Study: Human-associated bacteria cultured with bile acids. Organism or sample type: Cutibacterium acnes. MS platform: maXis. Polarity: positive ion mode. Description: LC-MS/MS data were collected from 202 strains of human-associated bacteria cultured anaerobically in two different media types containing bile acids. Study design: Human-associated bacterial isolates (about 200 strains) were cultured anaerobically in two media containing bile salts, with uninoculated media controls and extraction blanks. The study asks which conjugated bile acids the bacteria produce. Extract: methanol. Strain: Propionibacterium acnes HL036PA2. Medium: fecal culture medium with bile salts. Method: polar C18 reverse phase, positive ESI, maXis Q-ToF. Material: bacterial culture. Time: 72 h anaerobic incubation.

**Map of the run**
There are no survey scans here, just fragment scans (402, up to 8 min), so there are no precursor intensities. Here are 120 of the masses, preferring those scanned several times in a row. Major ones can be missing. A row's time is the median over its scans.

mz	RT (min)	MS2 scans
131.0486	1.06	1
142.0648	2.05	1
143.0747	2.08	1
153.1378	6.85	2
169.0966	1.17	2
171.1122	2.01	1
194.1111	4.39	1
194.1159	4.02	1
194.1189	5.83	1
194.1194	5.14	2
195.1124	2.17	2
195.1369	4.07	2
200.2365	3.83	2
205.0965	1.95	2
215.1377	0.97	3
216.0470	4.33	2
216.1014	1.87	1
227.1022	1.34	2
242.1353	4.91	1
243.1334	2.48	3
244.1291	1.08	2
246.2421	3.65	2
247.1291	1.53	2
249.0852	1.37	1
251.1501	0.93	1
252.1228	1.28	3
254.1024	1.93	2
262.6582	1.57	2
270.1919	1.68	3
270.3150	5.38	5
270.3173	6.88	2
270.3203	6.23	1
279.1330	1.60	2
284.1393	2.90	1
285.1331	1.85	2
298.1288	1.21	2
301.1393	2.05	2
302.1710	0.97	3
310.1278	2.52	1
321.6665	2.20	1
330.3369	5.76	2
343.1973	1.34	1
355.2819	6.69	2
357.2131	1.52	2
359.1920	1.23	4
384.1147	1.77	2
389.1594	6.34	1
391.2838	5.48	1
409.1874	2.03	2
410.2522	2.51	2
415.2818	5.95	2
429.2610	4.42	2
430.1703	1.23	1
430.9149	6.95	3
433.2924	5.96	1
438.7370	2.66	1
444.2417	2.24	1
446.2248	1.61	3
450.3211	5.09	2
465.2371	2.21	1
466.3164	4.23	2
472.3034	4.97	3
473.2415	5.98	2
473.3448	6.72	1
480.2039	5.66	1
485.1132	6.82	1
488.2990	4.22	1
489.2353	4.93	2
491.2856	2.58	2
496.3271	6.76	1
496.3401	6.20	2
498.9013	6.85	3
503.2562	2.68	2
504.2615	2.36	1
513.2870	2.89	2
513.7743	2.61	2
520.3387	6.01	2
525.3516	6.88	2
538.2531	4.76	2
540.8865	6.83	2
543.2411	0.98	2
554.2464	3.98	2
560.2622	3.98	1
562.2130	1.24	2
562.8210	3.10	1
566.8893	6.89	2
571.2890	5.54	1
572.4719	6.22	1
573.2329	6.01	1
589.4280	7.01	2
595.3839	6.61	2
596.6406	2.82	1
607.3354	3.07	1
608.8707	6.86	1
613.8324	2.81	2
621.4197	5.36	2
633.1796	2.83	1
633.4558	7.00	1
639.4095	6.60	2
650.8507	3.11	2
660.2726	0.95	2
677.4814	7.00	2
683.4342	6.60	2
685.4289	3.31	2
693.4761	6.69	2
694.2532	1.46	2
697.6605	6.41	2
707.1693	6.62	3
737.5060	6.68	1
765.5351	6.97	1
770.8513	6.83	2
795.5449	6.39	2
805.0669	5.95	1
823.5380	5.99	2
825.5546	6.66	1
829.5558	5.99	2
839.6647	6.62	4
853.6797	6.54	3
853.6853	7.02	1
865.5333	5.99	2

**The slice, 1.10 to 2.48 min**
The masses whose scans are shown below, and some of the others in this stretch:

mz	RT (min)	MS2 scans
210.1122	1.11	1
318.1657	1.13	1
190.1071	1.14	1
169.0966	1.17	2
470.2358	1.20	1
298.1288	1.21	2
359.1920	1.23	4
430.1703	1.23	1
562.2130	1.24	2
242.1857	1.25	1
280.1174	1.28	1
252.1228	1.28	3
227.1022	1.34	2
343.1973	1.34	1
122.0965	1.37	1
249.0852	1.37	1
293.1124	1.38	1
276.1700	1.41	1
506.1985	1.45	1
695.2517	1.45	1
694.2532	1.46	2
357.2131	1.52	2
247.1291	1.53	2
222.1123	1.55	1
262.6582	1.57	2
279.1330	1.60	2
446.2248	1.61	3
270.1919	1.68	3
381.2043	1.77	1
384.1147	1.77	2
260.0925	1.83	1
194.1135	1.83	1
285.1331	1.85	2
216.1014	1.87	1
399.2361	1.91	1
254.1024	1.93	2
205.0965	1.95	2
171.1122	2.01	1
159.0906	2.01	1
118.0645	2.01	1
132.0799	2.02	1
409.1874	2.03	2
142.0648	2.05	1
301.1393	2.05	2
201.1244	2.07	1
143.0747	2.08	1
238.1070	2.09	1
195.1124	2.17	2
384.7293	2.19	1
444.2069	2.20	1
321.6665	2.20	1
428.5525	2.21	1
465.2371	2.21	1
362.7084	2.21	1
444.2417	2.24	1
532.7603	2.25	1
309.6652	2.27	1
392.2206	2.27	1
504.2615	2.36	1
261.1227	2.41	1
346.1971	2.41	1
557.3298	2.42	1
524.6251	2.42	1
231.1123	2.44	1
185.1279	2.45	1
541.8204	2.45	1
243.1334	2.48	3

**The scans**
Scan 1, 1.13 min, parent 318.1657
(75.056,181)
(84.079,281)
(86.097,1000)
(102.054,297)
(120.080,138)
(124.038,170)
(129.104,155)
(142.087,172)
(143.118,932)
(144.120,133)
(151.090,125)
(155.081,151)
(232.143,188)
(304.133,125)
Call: C13H24N3O6+; most likely C13H23N3O6 as [M+H]+. No structure assigned. Confidence 0.80.
Assigned peaks: 75.056 = C2H7N2O+ | 86.097 = C5H12N+ | 102.054 = C4H8NO2+ | 120.080 = C8H10N+ | 124.038 = C6H6NO2+ | 143.118 = C7H15N2O+ | 155.081 = C7H11N2O2+
Chance of each structure for C13H23N3O6 [M+H]+: Gly-Ile-Glu, CCC(C)C(NC(=O)CN)C(=O)NC(CCC(=O)O)C(=O)O: 0.15 | CCC(C)C(NC(=O)CN)C(=O)NC(C(=O)O)C(C)C(=O)O (in silico): 0.09 | Gly-Leu-Glu, CC(C)CC(NC(=O)CN)C(=O)NC(CCC(=O)O)C(=O)O: 0.07 | not listed: 0.69

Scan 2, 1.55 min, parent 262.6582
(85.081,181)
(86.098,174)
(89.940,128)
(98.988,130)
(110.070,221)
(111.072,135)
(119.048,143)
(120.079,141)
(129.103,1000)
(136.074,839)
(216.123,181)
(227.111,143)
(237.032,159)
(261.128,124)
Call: Unassigned.

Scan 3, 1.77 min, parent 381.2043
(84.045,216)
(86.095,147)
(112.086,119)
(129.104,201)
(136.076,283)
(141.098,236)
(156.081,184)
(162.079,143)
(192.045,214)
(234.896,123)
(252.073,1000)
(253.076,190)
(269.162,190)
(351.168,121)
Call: By mass alone: 156.081 C11H10N+, 112.086 C5H10N3+.

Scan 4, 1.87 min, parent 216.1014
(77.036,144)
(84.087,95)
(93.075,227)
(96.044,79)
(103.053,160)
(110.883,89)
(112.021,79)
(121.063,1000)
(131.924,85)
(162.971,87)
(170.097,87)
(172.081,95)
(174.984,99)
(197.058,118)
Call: The ion is C13H14NO2+. Confidence 0.92.
Assigned peaks: 96.044 = C5H6NO+ | 103.053 = C8H7+ | 121.063 = C8H9O+

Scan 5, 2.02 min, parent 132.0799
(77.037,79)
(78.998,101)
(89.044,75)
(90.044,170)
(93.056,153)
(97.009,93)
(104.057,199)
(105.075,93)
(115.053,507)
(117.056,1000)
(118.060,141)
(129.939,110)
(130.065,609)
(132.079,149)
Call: The ion is C9H10N+. Confidence 0.99.
Assigned peaks: 77.037 = C6H5+ | 93.056 = C6H7N+• | 115.053 = C9H7+ | 117.056 = C8H7N+• | 132.079 = precursor

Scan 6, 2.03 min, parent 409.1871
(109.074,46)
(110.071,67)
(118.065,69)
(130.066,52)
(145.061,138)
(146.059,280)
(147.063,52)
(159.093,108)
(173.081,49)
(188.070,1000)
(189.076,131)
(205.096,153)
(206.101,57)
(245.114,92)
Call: C22H25N4O4+; most likely C22H24N4O4 as [M+H]+. No structure assigned. Confidence 0.85.
Assigned peaks: 110.071 = C5H8N3+ | 118.065 = C8H8N+ | 145.061 = C5H9N2O3+ | 146.059 = C9H8NO+ | 188.070 = C11H10NO2+ | 189.076 = C9H9N4O+ | 205.096 = C11H13N2O2+

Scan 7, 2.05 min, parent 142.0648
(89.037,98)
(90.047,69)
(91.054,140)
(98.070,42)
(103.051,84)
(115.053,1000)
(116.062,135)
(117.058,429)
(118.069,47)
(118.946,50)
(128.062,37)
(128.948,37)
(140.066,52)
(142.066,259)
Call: The ion is C10H8N+. This scan alone may not settle the call. Confidence 0.96.
Assigned peaks: 115.053 = C9H7+ | 116.062 = C9H8+•

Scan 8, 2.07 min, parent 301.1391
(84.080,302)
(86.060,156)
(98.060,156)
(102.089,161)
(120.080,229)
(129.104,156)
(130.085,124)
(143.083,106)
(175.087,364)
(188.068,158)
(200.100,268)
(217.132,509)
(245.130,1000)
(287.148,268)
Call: Ion formula probably C13H21N2O6+. This ion alone may not settle the call.

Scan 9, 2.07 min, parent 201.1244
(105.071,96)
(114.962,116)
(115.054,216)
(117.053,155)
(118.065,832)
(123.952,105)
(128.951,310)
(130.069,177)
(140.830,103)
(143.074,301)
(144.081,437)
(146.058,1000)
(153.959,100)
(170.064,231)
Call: Ion formula probably C9H17N2O3+. This scan alone may not settle the call. Some main peaks are unassigned, so the spectrum may be mixed.

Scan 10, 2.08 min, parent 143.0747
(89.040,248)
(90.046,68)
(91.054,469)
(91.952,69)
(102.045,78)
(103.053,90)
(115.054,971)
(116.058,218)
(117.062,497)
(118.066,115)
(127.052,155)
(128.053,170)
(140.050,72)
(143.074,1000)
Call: By mass alone: 115.054 C9H7+.

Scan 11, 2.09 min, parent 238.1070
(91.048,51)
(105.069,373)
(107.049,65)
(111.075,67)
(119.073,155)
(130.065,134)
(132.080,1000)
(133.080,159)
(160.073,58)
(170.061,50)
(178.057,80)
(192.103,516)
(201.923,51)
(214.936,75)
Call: C12H16NO4+; most likely C12H15NO4 as [M+H]+. No structure assigned. This scan alone may not settle the call. Confidence 0.87.
Assigned peaks: 105.069 = C8H9+ | 107.049 = C7H7O+ | 119.073 = C8H9N+• | 130.065 = C9H8N+ | 132.080 = C9H10N+

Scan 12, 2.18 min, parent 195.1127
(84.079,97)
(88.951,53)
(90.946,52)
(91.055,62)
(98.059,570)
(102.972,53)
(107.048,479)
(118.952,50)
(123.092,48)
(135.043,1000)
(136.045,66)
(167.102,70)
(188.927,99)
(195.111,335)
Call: The ion is C10H15N2O2+. This scan alone may not settle the call. Confidence 0.97.
Assigned peaks: 91.055 = C7H7+ | 98.059 = C5H8NO+ | 135.043 = C8H7O2+ | 195.111 = precursor

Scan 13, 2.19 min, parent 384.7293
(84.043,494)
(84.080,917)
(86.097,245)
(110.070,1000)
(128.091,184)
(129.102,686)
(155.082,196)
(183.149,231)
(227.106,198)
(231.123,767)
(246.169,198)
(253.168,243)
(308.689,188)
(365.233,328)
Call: By mass alone: 129.102 C6H13N2O+, 110.070 C5H8N3+, 86.097 C5H12N+, 84.080 C5H10N+, 84.043 C4H6NO+. Possible markers: 110.070 (histidine immonium), 86.097 (leucine or isoleucine immonium), 84.080 (lysine or pipecolate immonium).

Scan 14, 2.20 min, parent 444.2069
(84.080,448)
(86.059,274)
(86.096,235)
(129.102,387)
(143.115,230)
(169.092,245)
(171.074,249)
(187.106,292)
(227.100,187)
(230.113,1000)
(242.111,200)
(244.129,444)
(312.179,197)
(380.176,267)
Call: By mass alone: 129.102 C6H13N2O+, 86.096 C5H12N+, 84.080 C5H10N+. Possible markers: 86.096 (leucine or isoleucine immonium), 84.080 (lysine or pipecolate immonium).

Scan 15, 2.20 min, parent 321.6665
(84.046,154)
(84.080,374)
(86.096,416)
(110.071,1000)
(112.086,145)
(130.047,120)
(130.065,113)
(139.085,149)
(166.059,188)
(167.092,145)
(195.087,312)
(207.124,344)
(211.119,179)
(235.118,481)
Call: By mass alone: 112.086 C5H10N3+, 86.096 C5H12N+, 84.080 C5H10N+. Possible markers: 86.096 (leucine or isoleucine immonium), 84.080 (lysine or pipecolate immonium).

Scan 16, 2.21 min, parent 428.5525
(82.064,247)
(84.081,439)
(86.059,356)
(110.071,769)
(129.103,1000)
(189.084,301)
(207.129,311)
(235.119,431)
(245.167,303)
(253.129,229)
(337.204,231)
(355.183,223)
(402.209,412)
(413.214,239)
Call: By mass alone: 129.103 C6H13N2O+, 110.071 C5H8N3+, 86.059 C4H8NO+, 84.081 C5H10N+. Possible markers: 110.071 (histidine immonium), 84.081 (lysine or pipecolate immonium).

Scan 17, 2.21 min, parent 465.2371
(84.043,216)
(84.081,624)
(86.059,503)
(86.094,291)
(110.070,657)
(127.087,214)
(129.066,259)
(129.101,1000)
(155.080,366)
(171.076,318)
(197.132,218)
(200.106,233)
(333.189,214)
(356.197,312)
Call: By mass alone: 171.076 C7H11N2O3+, 110.070 C5H8N3+, 84.081 C5H10N+. Possible markers: 110.070 (histidine immonium), 84.081 (lysine or pipecolate immonium).

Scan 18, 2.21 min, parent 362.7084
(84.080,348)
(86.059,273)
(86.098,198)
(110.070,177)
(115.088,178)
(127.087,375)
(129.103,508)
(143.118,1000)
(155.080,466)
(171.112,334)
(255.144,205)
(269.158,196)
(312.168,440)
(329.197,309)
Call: By mass alone: 143.118 C7H15N2O+, 86.059 C4H8NO+, 84.080 C5H10N+. Possible markers: 84.080 (lysine or pipecolate immonium).

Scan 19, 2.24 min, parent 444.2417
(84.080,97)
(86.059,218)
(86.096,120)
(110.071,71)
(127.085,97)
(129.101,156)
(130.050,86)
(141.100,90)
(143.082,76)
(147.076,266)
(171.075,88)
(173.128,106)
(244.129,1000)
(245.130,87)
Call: By mass alone: 171.075 C7H11N2O3+, 130.050 C5H8NO3+, 110.071 C5H8N3+, 86.096 C5H12N+, 86.059 C4H8NO+, 84.080 C5H10N+.

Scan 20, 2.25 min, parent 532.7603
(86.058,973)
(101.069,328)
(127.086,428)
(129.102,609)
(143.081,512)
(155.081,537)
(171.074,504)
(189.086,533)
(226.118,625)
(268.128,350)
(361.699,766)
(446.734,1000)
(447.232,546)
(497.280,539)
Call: By mass alone: 129.102 C6H13N2O+.

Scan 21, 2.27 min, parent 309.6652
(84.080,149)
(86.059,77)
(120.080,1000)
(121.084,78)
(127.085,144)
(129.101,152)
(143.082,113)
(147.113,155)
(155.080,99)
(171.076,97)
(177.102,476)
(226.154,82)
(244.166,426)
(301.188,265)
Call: By mass alone: 86.059 C4H8NO+, 84.080 C5H10N+.

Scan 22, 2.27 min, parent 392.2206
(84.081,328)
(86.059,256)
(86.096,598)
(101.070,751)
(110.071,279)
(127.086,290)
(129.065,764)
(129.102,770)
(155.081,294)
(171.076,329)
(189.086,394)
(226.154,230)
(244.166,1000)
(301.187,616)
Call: By mass alone: 129.065 C5H9N2O2+, 127.086 C6H11N2O+, 101.070 C4H9N2O+, 86.096 C5H12N+, 86.059 C4H8NO+, 84.081 C5H10N+. Possible markers: 86.096 (leucine or isoleucine immonium), 84.081 (lysine or pipecolate immonium). Ranked ion formulas (unconfirmed): C17H34N3O5S+ 0.12.

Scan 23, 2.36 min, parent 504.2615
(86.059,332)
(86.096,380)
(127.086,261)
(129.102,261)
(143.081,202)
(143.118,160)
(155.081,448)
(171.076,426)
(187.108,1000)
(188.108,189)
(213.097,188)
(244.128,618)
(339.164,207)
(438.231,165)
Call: By mass alone: 143.118 C7H15N2O+, 143.081 C6H11N2O2+, 127.086 C6H11N2O+, 86.096 C5H12N+, 86.059 C4H8NO+. Possible markers: 86.096 (leucine or isoleucine immonium).

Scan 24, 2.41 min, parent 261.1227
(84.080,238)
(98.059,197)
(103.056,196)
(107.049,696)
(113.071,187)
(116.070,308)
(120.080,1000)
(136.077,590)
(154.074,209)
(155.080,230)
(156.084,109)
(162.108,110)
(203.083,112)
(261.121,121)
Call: Likely cyclo(tyrosyl-prolyl), O=C1NC(Cc2ccc(O)cc2)C(=O)N2CCCC12 or a close isomer (C14H16N2O3, [M+H]+). Confidence 0.83. Likely class: Carboxylic acids and derivatives.
Assigned peaks: 84.080 = C5H10N+ | 98.059 = C5H8NO+ | 107.049 = C7H7O+ | 113.071 = C5H9N2O+ | 116.070 = C5H10NO2+ | 120.080 = C8H10N+ | 154.074 = C7H10N2O2+• | 155.080 = C7H11N2O2+ | 261.121 = precursor

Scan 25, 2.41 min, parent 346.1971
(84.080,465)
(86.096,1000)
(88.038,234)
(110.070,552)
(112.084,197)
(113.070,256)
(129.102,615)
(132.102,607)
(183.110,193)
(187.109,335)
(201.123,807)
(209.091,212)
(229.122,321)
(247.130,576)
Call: Ion formula probably C15H28N3O6+. Confidence 0.74.
Assigned peaks: 84.080 = C5H10N+ | 86.096 = C5H12N+ | 113.070 = C5H9N2O+ | 129.102 = C6H13N2O+ | 132.102 = C6H14NO2+ | 187.109 = C11H13N3+• | 201.123 = C9H17N2O3+ | 229.122 = C13H15N3O+• | 247.130 = C13H17N3O2+•
Chance of each structure for C15H27N3O6 [M+H]+: Leu-Asp-Val, CC(C)CC(N)C(=O)NC(CC(=O)O)C(=O)NC(C(=O)O)C(C)C: 0.15 | Val-Asp-Ile, CCC(C)C(NC(=O)C(CC(=O)O)NC(=O)C(N)C(C)C)C(=O)O: 0.06 | Val-Asp-Leu, CC(C)CC(NC(=O)C(CC(=O)O)NC(=O)C(N)C(C)C)C(=O)O: 0.06 | CCCC(N)C(=O)NC(CC(=O)O)C(=O)NC(C(=O)O)C(C)CC (in silico): 0.03 | not listed: 0.70

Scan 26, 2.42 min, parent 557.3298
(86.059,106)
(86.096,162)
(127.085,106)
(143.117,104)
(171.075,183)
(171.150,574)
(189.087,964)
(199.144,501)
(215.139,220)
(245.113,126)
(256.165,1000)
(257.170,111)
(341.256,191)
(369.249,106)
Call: C25H45N6O8+; most likely C25H44N6O8 as [M+H]+. No structure assigned. Confidence 0.83.
Assigned peaks: 86.059 = C4H8NO+ | 86.096 = C5H12N+ | 143.117 = C7H15N2O+ | 171.075 = C7H11N2O3+ | 189.087 = C7H13N2O4+ | 199.144 = C10H19N2O2+ | 215.139 = C10H19N2O3+ | 256.165 = C12H22N3O3+

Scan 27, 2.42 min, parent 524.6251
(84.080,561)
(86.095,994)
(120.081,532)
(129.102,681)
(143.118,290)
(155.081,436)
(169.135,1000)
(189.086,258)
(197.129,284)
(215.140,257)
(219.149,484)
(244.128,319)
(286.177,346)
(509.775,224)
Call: By mass alone: 143.118 C7H15N2O+, 129.102 C6H13N2O+, 120.081 C8H10N+, 86.095 C5H12N+, 84.080 C5H10N+. Possible markers: 120.081 (phenylalanine immonium), 86.095 (leucine or isoleucine immonium), 84.080 (lysine or pipecolate immonium).

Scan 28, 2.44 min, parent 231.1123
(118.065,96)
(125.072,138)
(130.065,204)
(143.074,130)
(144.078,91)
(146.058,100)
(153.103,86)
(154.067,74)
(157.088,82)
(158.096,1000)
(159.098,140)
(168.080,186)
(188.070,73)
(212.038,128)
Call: Likely Tetrahydroharman-3-carboxylic acid, CC1NC(C(=O)O)Cc2c1[nH]c1ccccc21 or a close isomer (C13H14N2O2, [M+H]+). This scan alone may not settle the call. Confidence 0.72.
Assigned peaks: 118.065 = C8H8N+ | 130.065 = C9H8N+ | 158.096 = C11H12N+ | 168.080 = C12H10N+ | 188.070 = C11H10NO2+
Chance of each structure for C13H14N2O2 [M+H]+: Tetrahydroharman-3-carboxylic acid, CC1NC(C(=O)O)Cc2c1[nH]c1ccccc21: 0.48 | CC1c2c([nH]c3ccccc23)CNC1C(=O)O: 0.04 | CC1NCC(C(=O)O)c2c1[nH]c1ccccc21: 0.04 | not listed: 0.44

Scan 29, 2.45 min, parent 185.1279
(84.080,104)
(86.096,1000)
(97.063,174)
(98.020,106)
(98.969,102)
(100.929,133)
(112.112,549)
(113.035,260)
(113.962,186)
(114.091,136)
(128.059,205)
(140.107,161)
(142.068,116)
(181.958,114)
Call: Ion formula probably C9H17N2O2+. Confidence 0.58. Likely class: Carboxylic acids and derivatives.
Assigned peaks: 84.080 = C5H10N+ | 86.096 = C5H12N+ | 112.112 = C7H14N+ | 113.035 = C4H5N2O2+ | 114.091 = C6H12NO+ | 140.107 = C8H14NO+

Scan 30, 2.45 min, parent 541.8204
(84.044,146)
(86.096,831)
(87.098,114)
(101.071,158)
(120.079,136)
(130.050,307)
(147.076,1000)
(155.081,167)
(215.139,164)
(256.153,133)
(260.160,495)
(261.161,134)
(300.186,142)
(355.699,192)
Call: By mass alone: 147.076 C5H11N2O3+, 130.050 C5H8NO3+, 101.071 C4H9N2O+, 86.096 C5H12N+, 84.044 C4H6NO+. Possible markers: 86.096 (leucine or isoleucine immonium).

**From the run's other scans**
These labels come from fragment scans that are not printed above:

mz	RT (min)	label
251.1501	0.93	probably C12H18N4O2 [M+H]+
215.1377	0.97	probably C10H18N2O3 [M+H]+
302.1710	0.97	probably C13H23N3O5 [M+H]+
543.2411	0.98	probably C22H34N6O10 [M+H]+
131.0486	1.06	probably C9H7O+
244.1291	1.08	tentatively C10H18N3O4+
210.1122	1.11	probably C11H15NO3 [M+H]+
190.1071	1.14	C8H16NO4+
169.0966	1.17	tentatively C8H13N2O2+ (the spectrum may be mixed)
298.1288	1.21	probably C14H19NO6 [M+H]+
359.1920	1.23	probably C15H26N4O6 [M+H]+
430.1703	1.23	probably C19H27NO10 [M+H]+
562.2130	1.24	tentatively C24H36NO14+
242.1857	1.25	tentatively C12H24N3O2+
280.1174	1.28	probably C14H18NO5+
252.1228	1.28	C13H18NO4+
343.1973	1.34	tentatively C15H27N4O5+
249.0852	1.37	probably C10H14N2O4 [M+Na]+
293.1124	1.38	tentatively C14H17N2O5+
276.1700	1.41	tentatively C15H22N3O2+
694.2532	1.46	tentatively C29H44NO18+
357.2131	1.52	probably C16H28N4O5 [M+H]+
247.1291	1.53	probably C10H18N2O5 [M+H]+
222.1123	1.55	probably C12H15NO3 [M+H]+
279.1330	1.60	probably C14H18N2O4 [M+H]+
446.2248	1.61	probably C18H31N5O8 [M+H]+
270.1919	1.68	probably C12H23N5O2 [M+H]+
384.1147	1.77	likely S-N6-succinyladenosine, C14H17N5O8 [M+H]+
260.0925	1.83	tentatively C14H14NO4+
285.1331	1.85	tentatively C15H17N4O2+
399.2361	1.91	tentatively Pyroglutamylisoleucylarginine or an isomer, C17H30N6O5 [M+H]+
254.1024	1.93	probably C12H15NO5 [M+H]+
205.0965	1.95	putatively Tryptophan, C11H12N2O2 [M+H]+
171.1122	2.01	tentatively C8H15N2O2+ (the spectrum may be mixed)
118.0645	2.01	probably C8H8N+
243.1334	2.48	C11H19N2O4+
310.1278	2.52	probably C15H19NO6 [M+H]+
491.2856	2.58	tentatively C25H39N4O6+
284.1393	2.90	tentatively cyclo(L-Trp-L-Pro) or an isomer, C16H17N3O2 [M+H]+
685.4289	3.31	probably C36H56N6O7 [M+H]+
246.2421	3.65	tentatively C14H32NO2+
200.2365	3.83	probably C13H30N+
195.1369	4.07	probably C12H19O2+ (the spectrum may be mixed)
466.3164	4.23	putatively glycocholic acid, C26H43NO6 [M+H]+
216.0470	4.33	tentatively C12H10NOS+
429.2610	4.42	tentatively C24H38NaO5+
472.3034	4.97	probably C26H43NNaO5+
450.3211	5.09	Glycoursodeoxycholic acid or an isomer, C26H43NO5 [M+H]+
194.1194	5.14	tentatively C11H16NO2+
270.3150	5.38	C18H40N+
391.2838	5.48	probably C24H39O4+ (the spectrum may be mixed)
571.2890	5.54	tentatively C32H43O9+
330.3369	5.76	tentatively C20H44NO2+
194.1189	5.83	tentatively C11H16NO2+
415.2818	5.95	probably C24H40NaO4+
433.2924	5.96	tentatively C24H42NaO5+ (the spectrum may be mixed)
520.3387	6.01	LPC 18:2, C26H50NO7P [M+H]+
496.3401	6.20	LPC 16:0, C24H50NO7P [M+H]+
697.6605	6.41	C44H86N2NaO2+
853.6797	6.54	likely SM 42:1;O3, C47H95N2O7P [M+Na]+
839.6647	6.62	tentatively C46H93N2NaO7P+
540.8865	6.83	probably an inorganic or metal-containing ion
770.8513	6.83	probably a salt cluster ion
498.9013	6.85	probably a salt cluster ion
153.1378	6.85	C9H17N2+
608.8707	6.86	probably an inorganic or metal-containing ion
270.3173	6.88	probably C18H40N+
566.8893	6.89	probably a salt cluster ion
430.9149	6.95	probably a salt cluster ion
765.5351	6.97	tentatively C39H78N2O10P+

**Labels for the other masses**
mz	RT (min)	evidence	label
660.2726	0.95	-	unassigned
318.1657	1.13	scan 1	probably C13H23N3O6 [M+H]+
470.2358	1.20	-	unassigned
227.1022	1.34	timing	probably [M+H]+ of the molecule that gives 249.0852 (C10H14N2O4)
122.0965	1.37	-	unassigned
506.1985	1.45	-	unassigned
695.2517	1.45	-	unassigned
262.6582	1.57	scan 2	unassigned
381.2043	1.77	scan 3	unassigned
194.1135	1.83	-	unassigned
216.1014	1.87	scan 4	C13H14NO2+
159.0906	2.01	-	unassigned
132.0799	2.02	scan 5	C9H10N+
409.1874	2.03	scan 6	probably C22H24N4O4 [M+H]+
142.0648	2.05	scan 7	probably C10H8N+
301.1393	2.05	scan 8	tentatively C13H21N2O6+
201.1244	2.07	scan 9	tentatively C9H17N2O3+ (the spectrum may be mixed)
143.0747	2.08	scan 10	unassigned
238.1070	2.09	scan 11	probably C12H15NO4 [M+H]+
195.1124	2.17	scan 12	probably C10H15N2O2+
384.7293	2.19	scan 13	unassigned
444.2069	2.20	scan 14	unassigned
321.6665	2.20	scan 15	unassigned
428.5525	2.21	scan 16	unassigned
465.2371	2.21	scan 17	unassigned
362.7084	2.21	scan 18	unassigned
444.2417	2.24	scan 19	unassigned
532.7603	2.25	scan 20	unassigned
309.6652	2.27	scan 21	unassigned
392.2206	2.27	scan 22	unassigned
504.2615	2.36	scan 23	unassigned
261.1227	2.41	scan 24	likely cyclo(tyrosyl-prolyl) or an isomer, C14H16N2O3 [M+H]+
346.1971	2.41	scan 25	tentatively C15H28N3O6+
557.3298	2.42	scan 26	probably C25H44N6O8 [M+H]+
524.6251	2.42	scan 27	unassigned
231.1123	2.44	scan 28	likely Tetrahydroharman-3-carboxylic acid or an isomer, C13H14N2O2 [M+H]+
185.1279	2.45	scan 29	tentatively C9H17N2O2+
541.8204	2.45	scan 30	unassigned
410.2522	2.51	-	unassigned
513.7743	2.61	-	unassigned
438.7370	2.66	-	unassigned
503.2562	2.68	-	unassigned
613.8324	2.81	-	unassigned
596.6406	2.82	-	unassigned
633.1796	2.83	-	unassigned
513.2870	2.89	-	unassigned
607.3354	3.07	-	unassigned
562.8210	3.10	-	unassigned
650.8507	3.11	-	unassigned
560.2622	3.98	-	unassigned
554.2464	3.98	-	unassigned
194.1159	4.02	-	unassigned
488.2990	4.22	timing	probably [M+Na]+ of the molecule that gives 466.3164 (putatively glycocholic acid)
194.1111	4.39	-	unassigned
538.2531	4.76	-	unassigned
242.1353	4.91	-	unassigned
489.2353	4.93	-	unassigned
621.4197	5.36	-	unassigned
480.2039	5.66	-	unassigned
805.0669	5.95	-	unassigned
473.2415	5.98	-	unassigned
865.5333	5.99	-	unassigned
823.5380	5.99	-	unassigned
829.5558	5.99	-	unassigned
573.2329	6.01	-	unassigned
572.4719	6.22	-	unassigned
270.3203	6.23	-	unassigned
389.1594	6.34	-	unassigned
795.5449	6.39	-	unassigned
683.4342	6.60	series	likely an ethoxylated polymer, in a series 44.026 Da apart in neutral mass
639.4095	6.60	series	likely an ethoxylated polymer, in a series 44.026 Da apart in neutral mass
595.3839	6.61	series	likely an ethoxylated polymer, in a series 44.026 Da apart in neutral mass
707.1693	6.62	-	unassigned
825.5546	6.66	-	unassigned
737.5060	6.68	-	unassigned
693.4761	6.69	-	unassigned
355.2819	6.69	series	likely an ethoxylated polymer, in a series 44.026 Da apart in neutral mass
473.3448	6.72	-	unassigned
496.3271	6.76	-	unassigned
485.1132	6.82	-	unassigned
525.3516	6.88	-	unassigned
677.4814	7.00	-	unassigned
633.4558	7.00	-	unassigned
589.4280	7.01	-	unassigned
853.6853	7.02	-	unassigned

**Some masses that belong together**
- At 1.37 min, 2 masses probably come from one molecule, C10H14N2O4: 249.0852 [M+Na]+ and 227.1022 [M+H]+.
- At 4.23 min, 2 masses probably come from one molecule, putatively glycocholic acid (C26H43NO6): 466.3164 [M+H]+ and 488.2990 [M+Na]+.